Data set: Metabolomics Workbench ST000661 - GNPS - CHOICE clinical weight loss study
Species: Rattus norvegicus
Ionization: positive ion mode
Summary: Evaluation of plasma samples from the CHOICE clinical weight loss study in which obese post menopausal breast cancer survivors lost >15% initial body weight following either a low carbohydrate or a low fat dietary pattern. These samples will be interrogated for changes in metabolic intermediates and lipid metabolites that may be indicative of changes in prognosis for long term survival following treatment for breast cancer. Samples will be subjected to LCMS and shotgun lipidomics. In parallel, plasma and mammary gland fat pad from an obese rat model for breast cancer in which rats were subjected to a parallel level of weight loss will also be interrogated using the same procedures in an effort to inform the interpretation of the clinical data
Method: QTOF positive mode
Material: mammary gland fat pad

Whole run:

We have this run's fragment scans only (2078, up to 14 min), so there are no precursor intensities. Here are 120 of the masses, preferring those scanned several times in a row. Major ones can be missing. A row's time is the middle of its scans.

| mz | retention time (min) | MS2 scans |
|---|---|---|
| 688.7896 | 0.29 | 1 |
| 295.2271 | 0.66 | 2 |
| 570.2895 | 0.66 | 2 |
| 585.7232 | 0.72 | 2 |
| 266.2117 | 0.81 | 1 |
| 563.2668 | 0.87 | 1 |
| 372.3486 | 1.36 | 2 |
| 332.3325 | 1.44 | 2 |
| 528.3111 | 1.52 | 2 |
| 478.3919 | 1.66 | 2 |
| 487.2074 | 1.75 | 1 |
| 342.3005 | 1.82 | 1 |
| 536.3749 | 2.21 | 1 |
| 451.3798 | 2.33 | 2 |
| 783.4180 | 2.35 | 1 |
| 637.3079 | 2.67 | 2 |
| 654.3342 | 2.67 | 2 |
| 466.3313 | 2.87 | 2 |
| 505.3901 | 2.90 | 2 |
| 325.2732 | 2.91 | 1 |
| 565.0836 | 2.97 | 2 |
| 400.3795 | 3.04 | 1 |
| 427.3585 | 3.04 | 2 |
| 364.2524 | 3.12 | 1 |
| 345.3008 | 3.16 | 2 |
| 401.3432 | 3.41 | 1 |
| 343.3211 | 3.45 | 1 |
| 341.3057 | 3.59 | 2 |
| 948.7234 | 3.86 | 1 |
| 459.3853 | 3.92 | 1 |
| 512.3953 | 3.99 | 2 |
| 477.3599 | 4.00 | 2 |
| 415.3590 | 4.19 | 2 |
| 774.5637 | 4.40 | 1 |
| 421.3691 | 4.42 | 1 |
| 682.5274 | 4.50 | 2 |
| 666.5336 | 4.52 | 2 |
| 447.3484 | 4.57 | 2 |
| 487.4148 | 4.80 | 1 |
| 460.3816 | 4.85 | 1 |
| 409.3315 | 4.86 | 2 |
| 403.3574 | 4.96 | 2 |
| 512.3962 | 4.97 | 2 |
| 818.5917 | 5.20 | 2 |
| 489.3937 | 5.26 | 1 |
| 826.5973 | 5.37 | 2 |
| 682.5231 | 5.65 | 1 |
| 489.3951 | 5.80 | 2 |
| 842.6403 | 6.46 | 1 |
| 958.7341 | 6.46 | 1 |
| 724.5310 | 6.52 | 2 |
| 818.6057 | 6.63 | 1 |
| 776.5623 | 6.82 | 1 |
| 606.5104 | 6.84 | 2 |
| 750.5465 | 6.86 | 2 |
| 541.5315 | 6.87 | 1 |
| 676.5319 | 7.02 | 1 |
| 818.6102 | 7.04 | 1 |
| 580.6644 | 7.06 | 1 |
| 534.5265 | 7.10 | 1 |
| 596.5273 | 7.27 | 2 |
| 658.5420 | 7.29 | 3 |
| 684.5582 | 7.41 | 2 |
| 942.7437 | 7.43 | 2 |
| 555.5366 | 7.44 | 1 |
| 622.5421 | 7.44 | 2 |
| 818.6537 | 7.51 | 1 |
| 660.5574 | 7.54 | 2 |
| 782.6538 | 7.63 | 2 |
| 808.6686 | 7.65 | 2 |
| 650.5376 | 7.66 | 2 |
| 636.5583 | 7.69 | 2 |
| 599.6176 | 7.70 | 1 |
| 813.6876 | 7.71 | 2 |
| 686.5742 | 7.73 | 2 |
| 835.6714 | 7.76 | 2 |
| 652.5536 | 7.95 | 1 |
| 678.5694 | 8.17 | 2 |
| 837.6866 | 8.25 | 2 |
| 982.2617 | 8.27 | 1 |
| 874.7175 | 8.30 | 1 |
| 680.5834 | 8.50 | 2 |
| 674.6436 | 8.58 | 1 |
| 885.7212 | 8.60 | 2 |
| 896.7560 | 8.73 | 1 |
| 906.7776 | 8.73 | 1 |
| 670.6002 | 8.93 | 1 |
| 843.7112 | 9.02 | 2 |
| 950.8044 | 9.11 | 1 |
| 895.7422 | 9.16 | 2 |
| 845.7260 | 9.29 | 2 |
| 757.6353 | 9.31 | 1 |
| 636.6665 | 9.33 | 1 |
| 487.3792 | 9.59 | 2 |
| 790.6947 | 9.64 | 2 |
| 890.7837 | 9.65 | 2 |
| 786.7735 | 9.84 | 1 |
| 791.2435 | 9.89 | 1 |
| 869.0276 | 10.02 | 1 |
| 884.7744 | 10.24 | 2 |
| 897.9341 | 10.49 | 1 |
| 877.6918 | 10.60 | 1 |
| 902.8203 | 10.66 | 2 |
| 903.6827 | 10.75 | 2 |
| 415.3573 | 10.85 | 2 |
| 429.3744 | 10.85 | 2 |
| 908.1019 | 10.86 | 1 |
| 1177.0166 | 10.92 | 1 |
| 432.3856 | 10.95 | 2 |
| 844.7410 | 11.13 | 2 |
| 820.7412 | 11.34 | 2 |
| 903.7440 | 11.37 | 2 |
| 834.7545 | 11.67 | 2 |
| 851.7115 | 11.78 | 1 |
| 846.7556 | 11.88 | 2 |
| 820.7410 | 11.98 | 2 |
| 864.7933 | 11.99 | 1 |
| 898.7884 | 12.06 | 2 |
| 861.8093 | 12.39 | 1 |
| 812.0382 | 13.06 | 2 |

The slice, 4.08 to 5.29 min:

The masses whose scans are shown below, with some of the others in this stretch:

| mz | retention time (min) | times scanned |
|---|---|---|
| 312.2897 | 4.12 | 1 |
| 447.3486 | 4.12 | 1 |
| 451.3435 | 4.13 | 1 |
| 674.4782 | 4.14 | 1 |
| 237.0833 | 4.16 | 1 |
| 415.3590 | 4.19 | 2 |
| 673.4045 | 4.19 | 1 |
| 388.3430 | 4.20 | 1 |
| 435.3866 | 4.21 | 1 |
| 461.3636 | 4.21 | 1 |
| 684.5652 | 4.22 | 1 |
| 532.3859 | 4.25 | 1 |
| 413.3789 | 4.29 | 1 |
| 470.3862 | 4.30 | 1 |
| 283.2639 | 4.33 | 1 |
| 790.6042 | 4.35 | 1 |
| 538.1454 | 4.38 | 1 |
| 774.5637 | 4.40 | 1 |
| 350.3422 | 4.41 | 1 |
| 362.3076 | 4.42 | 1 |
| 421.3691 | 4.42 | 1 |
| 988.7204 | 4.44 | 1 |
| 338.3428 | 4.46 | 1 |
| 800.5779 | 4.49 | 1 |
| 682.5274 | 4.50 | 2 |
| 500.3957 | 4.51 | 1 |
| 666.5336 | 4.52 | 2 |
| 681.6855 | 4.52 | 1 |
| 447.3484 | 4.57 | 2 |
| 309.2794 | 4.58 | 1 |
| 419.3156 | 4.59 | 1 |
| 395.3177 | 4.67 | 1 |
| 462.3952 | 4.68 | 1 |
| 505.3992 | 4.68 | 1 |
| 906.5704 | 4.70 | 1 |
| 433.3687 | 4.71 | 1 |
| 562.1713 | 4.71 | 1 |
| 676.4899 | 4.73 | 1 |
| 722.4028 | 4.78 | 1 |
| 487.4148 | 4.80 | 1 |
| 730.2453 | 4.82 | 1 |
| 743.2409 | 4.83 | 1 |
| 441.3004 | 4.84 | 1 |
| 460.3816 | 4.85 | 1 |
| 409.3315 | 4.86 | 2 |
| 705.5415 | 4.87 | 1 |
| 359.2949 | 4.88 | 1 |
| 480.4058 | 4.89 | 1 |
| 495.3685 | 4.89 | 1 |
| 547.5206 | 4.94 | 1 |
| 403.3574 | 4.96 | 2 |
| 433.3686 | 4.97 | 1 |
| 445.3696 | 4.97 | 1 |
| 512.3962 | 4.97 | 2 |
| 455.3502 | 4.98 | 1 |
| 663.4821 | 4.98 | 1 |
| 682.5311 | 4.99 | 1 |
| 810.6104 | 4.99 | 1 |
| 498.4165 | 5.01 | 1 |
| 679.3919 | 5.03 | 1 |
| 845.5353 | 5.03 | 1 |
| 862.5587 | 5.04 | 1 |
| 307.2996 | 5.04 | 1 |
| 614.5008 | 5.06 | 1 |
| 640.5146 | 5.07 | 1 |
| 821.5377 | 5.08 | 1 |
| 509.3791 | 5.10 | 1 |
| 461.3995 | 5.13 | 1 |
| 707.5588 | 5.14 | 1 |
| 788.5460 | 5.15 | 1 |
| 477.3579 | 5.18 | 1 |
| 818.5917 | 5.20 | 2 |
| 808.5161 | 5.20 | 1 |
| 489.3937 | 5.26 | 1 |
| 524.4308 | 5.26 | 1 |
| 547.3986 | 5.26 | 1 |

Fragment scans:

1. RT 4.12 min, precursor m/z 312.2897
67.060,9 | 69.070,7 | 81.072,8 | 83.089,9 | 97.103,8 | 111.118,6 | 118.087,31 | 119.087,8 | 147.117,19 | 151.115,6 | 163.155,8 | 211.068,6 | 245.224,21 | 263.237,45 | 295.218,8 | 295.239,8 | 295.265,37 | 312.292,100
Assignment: Ion formula probably C19H38NO2+.
Peak assignments: m/z 312.292 precursor; m/z 295.265 C19H35O2+ (loss of NH3); m/z 263.237 C18H31O+; m/z 147.117 C11H15+; m/z 118.087 C5H12NO2+; m/z 111.118 C8H15+; m/z 69.070 C5H9+

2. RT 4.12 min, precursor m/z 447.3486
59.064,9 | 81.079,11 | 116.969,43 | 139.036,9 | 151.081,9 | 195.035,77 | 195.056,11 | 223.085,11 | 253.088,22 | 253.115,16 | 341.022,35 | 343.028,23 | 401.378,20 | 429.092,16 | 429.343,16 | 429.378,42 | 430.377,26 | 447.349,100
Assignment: Ion formula probably C28H47O4+. The call may need more than this one scan.

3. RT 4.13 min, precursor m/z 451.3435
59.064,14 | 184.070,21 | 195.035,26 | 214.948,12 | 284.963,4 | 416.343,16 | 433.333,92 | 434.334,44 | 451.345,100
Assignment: Ion formula probably C27H47O5+.

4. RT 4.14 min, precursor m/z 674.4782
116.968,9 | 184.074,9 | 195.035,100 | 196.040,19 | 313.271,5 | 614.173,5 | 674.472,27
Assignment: Ion formula probably C36H69NO8P+. Class: Glycerophospholipids.
Peak assignments: m/z 674.472 precursor; m/z 184.074 C5H15NO4P+

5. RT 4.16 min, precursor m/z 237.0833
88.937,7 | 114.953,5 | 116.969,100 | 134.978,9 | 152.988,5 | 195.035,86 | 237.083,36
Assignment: Likely inorganic or metal-containing ion.

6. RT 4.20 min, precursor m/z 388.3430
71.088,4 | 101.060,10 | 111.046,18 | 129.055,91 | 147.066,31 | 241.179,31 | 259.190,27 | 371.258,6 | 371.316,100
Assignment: Likely Di(2-ethylhexyl) adipate, CCCCC(CC)COC(=O)CCCCC(=O)OCC(CC)CCCC (C22H42O4, [M+NH4]+). Class: Fatty Acyls.
Chance of each structure for C22H42O4 [M+NH4]+: 0.85 Di(2-ethylhexyl) adipate, CCCCC(CC)COC(=O)CCCCC(=O)OCC(CC)CCCC; 0.07 Dioctyl adipate, CCCCCCCCOC(=O)CCCCC(=O)OCCCCCCCC; 0.08 none of these
Peak assignments: m/z 371.316 C22H43O4+ (loss of NH3); m/z 259.190 C14H27O4+; m/z 147.066 C6H11O4+; m/z 129.055 C6H9O3+; m/z 101.060 C5H9O2+

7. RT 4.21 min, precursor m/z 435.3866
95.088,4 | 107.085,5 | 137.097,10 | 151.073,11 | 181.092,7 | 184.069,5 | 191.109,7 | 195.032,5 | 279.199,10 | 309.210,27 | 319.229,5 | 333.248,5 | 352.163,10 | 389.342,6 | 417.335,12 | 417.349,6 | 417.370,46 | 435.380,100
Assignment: Fragments with one fitting formula: 137.097 C9H13O+, 107.085 C8H11+. No formula scored well. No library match.

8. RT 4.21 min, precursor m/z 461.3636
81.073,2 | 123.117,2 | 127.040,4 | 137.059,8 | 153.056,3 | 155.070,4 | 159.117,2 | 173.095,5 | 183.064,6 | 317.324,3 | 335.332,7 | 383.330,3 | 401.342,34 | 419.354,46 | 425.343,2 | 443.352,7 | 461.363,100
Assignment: Composition C29H49O4+; not identified further.
Peak assignments: m/z 461.363 precursor; m/z 443.352 C29H47O3+ (loss of H2O); m/z 425.343 C29H45O2+ (loss of 2 H2O); m/z 419.354 C27H47O3+ (loss of C2H2O); m/z 401.342 C27H45O2+ (loss of C2H4O2); m/z 383.330 C27H43O+ (loss of C2H6O3); m/z 335.332 C23H43O+; m/z 159.117 C12H15+; m/z 155.070 C8H11O3+; m/z 153.056 C8H9O3+; m/z 127.040 C6H7O3+; m/z 123.117 C9H15+

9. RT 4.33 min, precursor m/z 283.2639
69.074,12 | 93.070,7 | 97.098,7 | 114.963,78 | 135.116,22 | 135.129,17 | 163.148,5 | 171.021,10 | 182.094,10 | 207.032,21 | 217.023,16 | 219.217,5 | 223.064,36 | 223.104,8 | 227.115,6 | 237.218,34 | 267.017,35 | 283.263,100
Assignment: Ion formula probably C18H35O2+. The call may need more than this one scan. Much of the strong signal is not assigned to this ion.

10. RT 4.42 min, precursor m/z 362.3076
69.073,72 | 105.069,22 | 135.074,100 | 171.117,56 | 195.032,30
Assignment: Fragments with one fitting formula: 105.069 C8H9+. No formula scored well. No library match.

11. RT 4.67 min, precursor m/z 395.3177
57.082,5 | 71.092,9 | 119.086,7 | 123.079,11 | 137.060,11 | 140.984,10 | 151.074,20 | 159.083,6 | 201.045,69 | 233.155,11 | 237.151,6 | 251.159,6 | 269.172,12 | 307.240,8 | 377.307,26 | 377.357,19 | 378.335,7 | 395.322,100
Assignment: Neutral losses: H2O to 377.307. Fragments with one fitting formula: 119.086 C9H11+. No formula scored well. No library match.

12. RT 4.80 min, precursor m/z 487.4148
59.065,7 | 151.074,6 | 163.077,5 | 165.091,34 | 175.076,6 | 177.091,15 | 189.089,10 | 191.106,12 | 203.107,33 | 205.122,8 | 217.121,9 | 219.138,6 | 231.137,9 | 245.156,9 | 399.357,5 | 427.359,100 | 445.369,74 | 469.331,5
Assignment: Ion formula probably C32H55O3+.
Chance of each structure for C32H54O3 [M+H]+: 0.21 C=CCOCc1c(O)c(C)c(C)c2c1CCC(C)(CCCC(C)CCCC(C)CCCC(C)C)O2; 0.19 Cc1c(C)c2c(c(C)c1OCC1CO1)CCC(C)(CCCC(C)CCCC(C)CCCC(C)C)O2; 0.08 Cc1c(C)c2c(c(C)c1O)CC(CC1CO1)C(C)(CCCC(C)CCCC(C)CCCC(C)C)O2; 0.06 Cc1c(C)c2c(c(C)c1O)CC(OC1CC1)C(C)(CCCC(C)CCCC(C)CCCC(C)C)O2; 0.46 none of these
Peak assignments: m/z 445.369 C29H49O3+ (loss of C3H6); m/z 427.359 C29H47O2+ (loss of C3H8O); m/z 219.138 C14H19O2+; m/z 205.122 C13H17O2+; m/z 203.107 C13H15O2+; m/z 177.091 C11H13O2+; m/z 175.076 C11H11O2+; m/z 165.091 C10H13O2+

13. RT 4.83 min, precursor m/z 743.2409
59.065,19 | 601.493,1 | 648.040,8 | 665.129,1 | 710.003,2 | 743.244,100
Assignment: Ion formula probably C33H43O19+.

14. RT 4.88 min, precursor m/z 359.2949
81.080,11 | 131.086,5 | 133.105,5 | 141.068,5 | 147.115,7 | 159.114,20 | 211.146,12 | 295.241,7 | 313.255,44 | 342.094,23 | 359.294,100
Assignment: Likely the lipid FA 22:5 ethyl ester (C24H38O2, [M+H]+).

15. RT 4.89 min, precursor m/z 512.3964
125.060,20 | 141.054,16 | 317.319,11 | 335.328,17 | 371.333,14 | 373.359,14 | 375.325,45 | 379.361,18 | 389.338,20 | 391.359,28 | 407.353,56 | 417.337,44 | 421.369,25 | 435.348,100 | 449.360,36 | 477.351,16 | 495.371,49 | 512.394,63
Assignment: Ion C29H54NO6+, likely [M+NH4]+ of C29H50O6; structure open.
Peak assignments: m/z 512.394 precursor; m/z 495.371 C29H51O6+ (loss of NH3); m/z 435.348 C27H47O4+ (loss of C2H7NO2); m/z 421.369 C27H49O3+ (loss of C2H5NO3); m/z 417.337 C27H45O3+; m/z 407.353 C26H47O3+; m/z 391.359 C26H47O2+; m/z 375.325 C25H43O2+; m/z 371.333 C26H43O+; m/z 141.054 C7H9O3+; m/z 125.060 C7H9O2+

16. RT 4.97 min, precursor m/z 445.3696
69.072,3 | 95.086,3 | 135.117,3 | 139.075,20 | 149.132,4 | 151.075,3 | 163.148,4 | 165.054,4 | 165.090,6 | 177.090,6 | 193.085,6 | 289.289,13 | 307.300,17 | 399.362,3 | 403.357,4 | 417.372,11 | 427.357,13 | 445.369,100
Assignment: Composition C29H49O3+; not identified further.
Peak assignments: m/z 445.369 precursor; m/z 427.357 C29H47O2+ (loss of H2O); m/z 417.372 C28H49O2+ (loss of CO); m/z 403.357 C27H47O2+ (loss of C2H2O); m/z 399.362 C28H47O+ (loss of CH2O2); m/z 307.300 C21H39O+; m/z 289.289 C21H37+; m/z 151.075 C9H11O2+; m/z 149.132 C11H17+; m/z 139.075 C8H11O2+; m/z 135.117 C10H15+; m/z 95.086 C7H11+

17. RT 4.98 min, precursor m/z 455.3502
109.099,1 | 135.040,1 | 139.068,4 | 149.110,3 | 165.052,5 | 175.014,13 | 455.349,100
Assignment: Ion formula probably C28H48NaO3+. This ion alone may not settle the call.

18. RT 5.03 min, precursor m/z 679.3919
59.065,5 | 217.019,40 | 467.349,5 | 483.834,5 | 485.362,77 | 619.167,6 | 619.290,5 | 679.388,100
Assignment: Candidate ion formulas, none certain: C37H61O7P2+ 0.16. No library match.

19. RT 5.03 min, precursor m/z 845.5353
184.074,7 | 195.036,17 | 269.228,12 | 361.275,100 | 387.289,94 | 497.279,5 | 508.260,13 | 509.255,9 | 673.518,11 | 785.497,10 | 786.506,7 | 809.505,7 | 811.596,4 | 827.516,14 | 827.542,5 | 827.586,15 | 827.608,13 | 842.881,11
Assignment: Ion C48H78O10P+, likely [M+H]+ of C48H77O10P; structure open. Class: Glycerophospholipids.
Peak assignments: m/z 508.260 C27H41O7P+•; m/z 387.289 C25H39O3+; m/z 361.275 C23H37O3+; m/z 269.228 C20H29+

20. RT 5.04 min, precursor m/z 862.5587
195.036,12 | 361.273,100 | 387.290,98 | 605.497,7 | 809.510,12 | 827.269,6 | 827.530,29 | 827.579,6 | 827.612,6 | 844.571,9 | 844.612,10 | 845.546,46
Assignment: Comes out with scan 19, and together they fit one molecule, C48H77O10P, as [M+H]+ there and [M+NH4]+ here. The ion is then C48H81NO10P+.
Peak assignments: m/z 809.510 C48H74O8P+ (loss of 2 H2O + NH3); m/z 605.497 C41H65O3+; m/z 387.290 C25H39O3+; m/z 361.273 C23H37O3+

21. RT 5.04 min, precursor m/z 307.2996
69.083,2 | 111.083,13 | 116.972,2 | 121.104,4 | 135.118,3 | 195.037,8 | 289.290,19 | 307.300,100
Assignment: Composition C21H39O+; not identified further. Possibly formed in the source.

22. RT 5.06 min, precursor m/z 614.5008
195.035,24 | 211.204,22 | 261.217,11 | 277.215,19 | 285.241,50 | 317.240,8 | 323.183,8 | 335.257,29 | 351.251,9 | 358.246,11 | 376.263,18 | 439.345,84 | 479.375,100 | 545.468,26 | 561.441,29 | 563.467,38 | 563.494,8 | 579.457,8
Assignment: Composition C35H68NO7+; not identified further.

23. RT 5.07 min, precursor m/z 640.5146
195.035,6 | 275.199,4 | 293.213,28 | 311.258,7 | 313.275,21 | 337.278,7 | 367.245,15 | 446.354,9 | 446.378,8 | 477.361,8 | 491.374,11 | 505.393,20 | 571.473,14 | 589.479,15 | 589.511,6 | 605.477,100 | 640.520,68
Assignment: Ion C37H70NO7+, likely [M+NH4]+ of C37H66O7; structure open.
Peak assignments: m/z 640.520 precursor; m/z 605.477 C37H65O6+ (loss of H2O + NH3); m/z 313.275 C19H37O3+; m/z 311.258 C19H35O3+; m/z 293.213 C18H29O3+

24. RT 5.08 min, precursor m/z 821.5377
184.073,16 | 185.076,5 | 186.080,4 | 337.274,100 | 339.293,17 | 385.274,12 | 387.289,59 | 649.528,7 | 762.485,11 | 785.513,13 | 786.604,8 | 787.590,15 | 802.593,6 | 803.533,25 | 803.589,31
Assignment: Ion C46H78O10P+, likely [M+H]+ of C46H77O10P; structure open. Class: Glycerophospholipids.
Peak assignments: m/z 785.513 C46H74O8P+ (loss of 2 H2O); m/z 762.485 C43H71O9P+•; m/z 387.289 C25H39O3+; m/z 337.274 C21H37O3+

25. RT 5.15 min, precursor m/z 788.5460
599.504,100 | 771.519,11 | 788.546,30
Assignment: Ion formula probably C42H79NO10P+.
Peak assignments: m/z 788.546 precursor; m/z 771.519 C42H76O10P+ (loss of NH3); m/z 599.504 C39H67O4+

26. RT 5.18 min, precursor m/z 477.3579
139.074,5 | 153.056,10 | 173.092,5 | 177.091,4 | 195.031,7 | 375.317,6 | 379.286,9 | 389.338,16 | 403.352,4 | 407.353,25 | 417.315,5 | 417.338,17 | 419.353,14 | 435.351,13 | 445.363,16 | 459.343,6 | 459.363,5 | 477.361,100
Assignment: Ion formula probably C29H49O5+. A better scan would help confirm this.

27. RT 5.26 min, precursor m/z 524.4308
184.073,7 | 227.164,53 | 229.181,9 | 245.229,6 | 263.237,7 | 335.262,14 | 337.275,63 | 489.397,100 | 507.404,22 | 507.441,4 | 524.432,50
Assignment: Level 3: DG 10:1_18:2 | C31H54O5 | [M+NH4]+.
Peak assignments: m/z 524.432 precursor; m/z 507.404 C31H55O5+ (loss of NH3); m/z 489.397 C31H53O4+ (loss of H2O + NH3); m/z 337.275 C21H37O3+; m/z 263.237 C18H31O+; m/z 229.181 C13H25O3+; m/z 227.164 C13H23O3+

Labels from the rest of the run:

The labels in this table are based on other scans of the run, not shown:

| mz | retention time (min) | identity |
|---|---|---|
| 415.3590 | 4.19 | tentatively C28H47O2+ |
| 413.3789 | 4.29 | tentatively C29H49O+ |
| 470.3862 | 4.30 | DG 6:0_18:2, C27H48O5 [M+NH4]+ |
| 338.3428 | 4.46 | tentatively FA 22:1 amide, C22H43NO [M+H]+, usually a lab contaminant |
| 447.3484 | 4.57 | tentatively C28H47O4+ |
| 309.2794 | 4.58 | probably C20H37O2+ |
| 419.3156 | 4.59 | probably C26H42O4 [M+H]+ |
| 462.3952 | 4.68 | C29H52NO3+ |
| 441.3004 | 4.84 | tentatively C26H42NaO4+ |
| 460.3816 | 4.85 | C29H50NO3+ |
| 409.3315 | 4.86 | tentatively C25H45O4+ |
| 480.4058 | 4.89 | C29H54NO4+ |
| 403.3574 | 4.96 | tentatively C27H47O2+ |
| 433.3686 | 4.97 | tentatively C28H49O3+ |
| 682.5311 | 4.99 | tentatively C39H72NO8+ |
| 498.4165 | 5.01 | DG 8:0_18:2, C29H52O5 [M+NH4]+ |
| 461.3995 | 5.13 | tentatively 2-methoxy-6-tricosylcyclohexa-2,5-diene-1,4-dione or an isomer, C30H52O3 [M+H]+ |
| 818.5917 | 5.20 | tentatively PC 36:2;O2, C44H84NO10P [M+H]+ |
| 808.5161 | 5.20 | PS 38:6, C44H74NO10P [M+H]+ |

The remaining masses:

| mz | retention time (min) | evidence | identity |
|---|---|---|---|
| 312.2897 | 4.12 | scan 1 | tentatively C19H38NO2+ |
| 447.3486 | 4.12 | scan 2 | tentatively C28H47O4+ |
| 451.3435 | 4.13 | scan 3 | tentatively C27H47O5+ |
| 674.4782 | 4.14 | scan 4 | tentatively C36H69NO8P+ |
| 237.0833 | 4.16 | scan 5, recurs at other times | probably an inorganic or metal-containing ion (perhaps background, or a peak's tail) |
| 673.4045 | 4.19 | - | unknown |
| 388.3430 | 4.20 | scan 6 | likely Di(2-ethylhexyl) adipate, C22H42O4 [M+NH4]+, usually a lab contaminant |
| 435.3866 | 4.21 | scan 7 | unknown |
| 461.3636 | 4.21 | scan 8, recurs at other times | C29H49O4+ (perhaps background, or a peak's tail) |
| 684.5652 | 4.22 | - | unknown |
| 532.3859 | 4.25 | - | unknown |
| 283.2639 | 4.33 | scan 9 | tentatively C18H35O2+ (the spectrum may be mixed) |
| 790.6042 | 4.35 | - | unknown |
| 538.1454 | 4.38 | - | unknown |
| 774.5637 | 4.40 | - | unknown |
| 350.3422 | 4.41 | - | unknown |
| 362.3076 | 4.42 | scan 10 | unknown |
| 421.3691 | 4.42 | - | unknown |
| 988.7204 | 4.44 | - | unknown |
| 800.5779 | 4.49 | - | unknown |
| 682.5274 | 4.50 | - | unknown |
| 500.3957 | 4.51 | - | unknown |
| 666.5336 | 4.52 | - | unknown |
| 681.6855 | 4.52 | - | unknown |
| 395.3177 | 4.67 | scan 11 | unknown |
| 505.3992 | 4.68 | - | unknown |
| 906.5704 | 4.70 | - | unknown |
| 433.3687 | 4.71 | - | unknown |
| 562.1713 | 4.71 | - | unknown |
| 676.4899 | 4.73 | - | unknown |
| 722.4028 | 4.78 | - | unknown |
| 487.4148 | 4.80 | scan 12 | tentatively C32H55O3+ |
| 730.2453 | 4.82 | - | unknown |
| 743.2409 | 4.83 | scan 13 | tentatively C33H43O19+ |
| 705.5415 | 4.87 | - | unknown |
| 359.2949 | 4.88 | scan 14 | likely FA 22:5 ethyl ester, C24H38O2 [M+H]+ |
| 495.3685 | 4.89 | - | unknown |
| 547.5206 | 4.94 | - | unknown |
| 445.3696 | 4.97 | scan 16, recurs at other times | C29H49O3+ (perhaps background, or a peak's tail) |
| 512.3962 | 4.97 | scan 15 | probably C29H50O6 [M+NH4]+ |
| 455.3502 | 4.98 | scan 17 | tentatively C28H48NaO3+ |
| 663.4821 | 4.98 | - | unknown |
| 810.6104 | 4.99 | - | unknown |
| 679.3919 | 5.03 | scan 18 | unknown |
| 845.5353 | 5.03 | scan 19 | probably C48H77O10P [M+H]+ |
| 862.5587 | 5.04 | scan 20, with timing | probably [M+NH4]+ of the molecule that gives 845.5353 (C48H77O10P) |
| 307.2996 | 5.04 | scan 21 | probably C21H39O+ |
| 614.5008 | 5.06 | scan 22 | probably C35H68NO7+ |
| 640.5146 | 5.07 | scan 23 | probably C37H66O7 [M+NH4]+ |
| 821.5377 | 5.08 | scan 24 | probably C46H77O10P [M+H]+ |
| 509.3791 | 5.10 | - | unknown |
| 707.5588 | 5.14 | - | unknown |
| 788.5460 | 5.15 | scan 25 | tentatively C42H79NO10P+ |
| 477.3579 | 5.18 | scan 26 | tentatively C29H49O5+ |
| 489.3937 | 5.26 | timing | probably [M+H-H2O]+ of the molecule that gives 524.4308 (DG 10:1_18:2) |
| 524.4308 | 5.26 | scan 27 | DG 10:1_18:2, C31H54O5 [M+NH4]+ |
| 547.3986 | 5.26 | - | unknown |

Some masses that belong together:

- At 5.03 min, 2 masses probably come from one molecule, C48H77O10P: 845.5353 [M+H]+ and 862.5587 [M+NH4]+.
- At 5.26 min, 2 masses probably come from one molecule, DG 10:1_18:2 (C31H54O5): 524.4308 [M+NH4]+ and 489.3937 [M+H-H2O]+.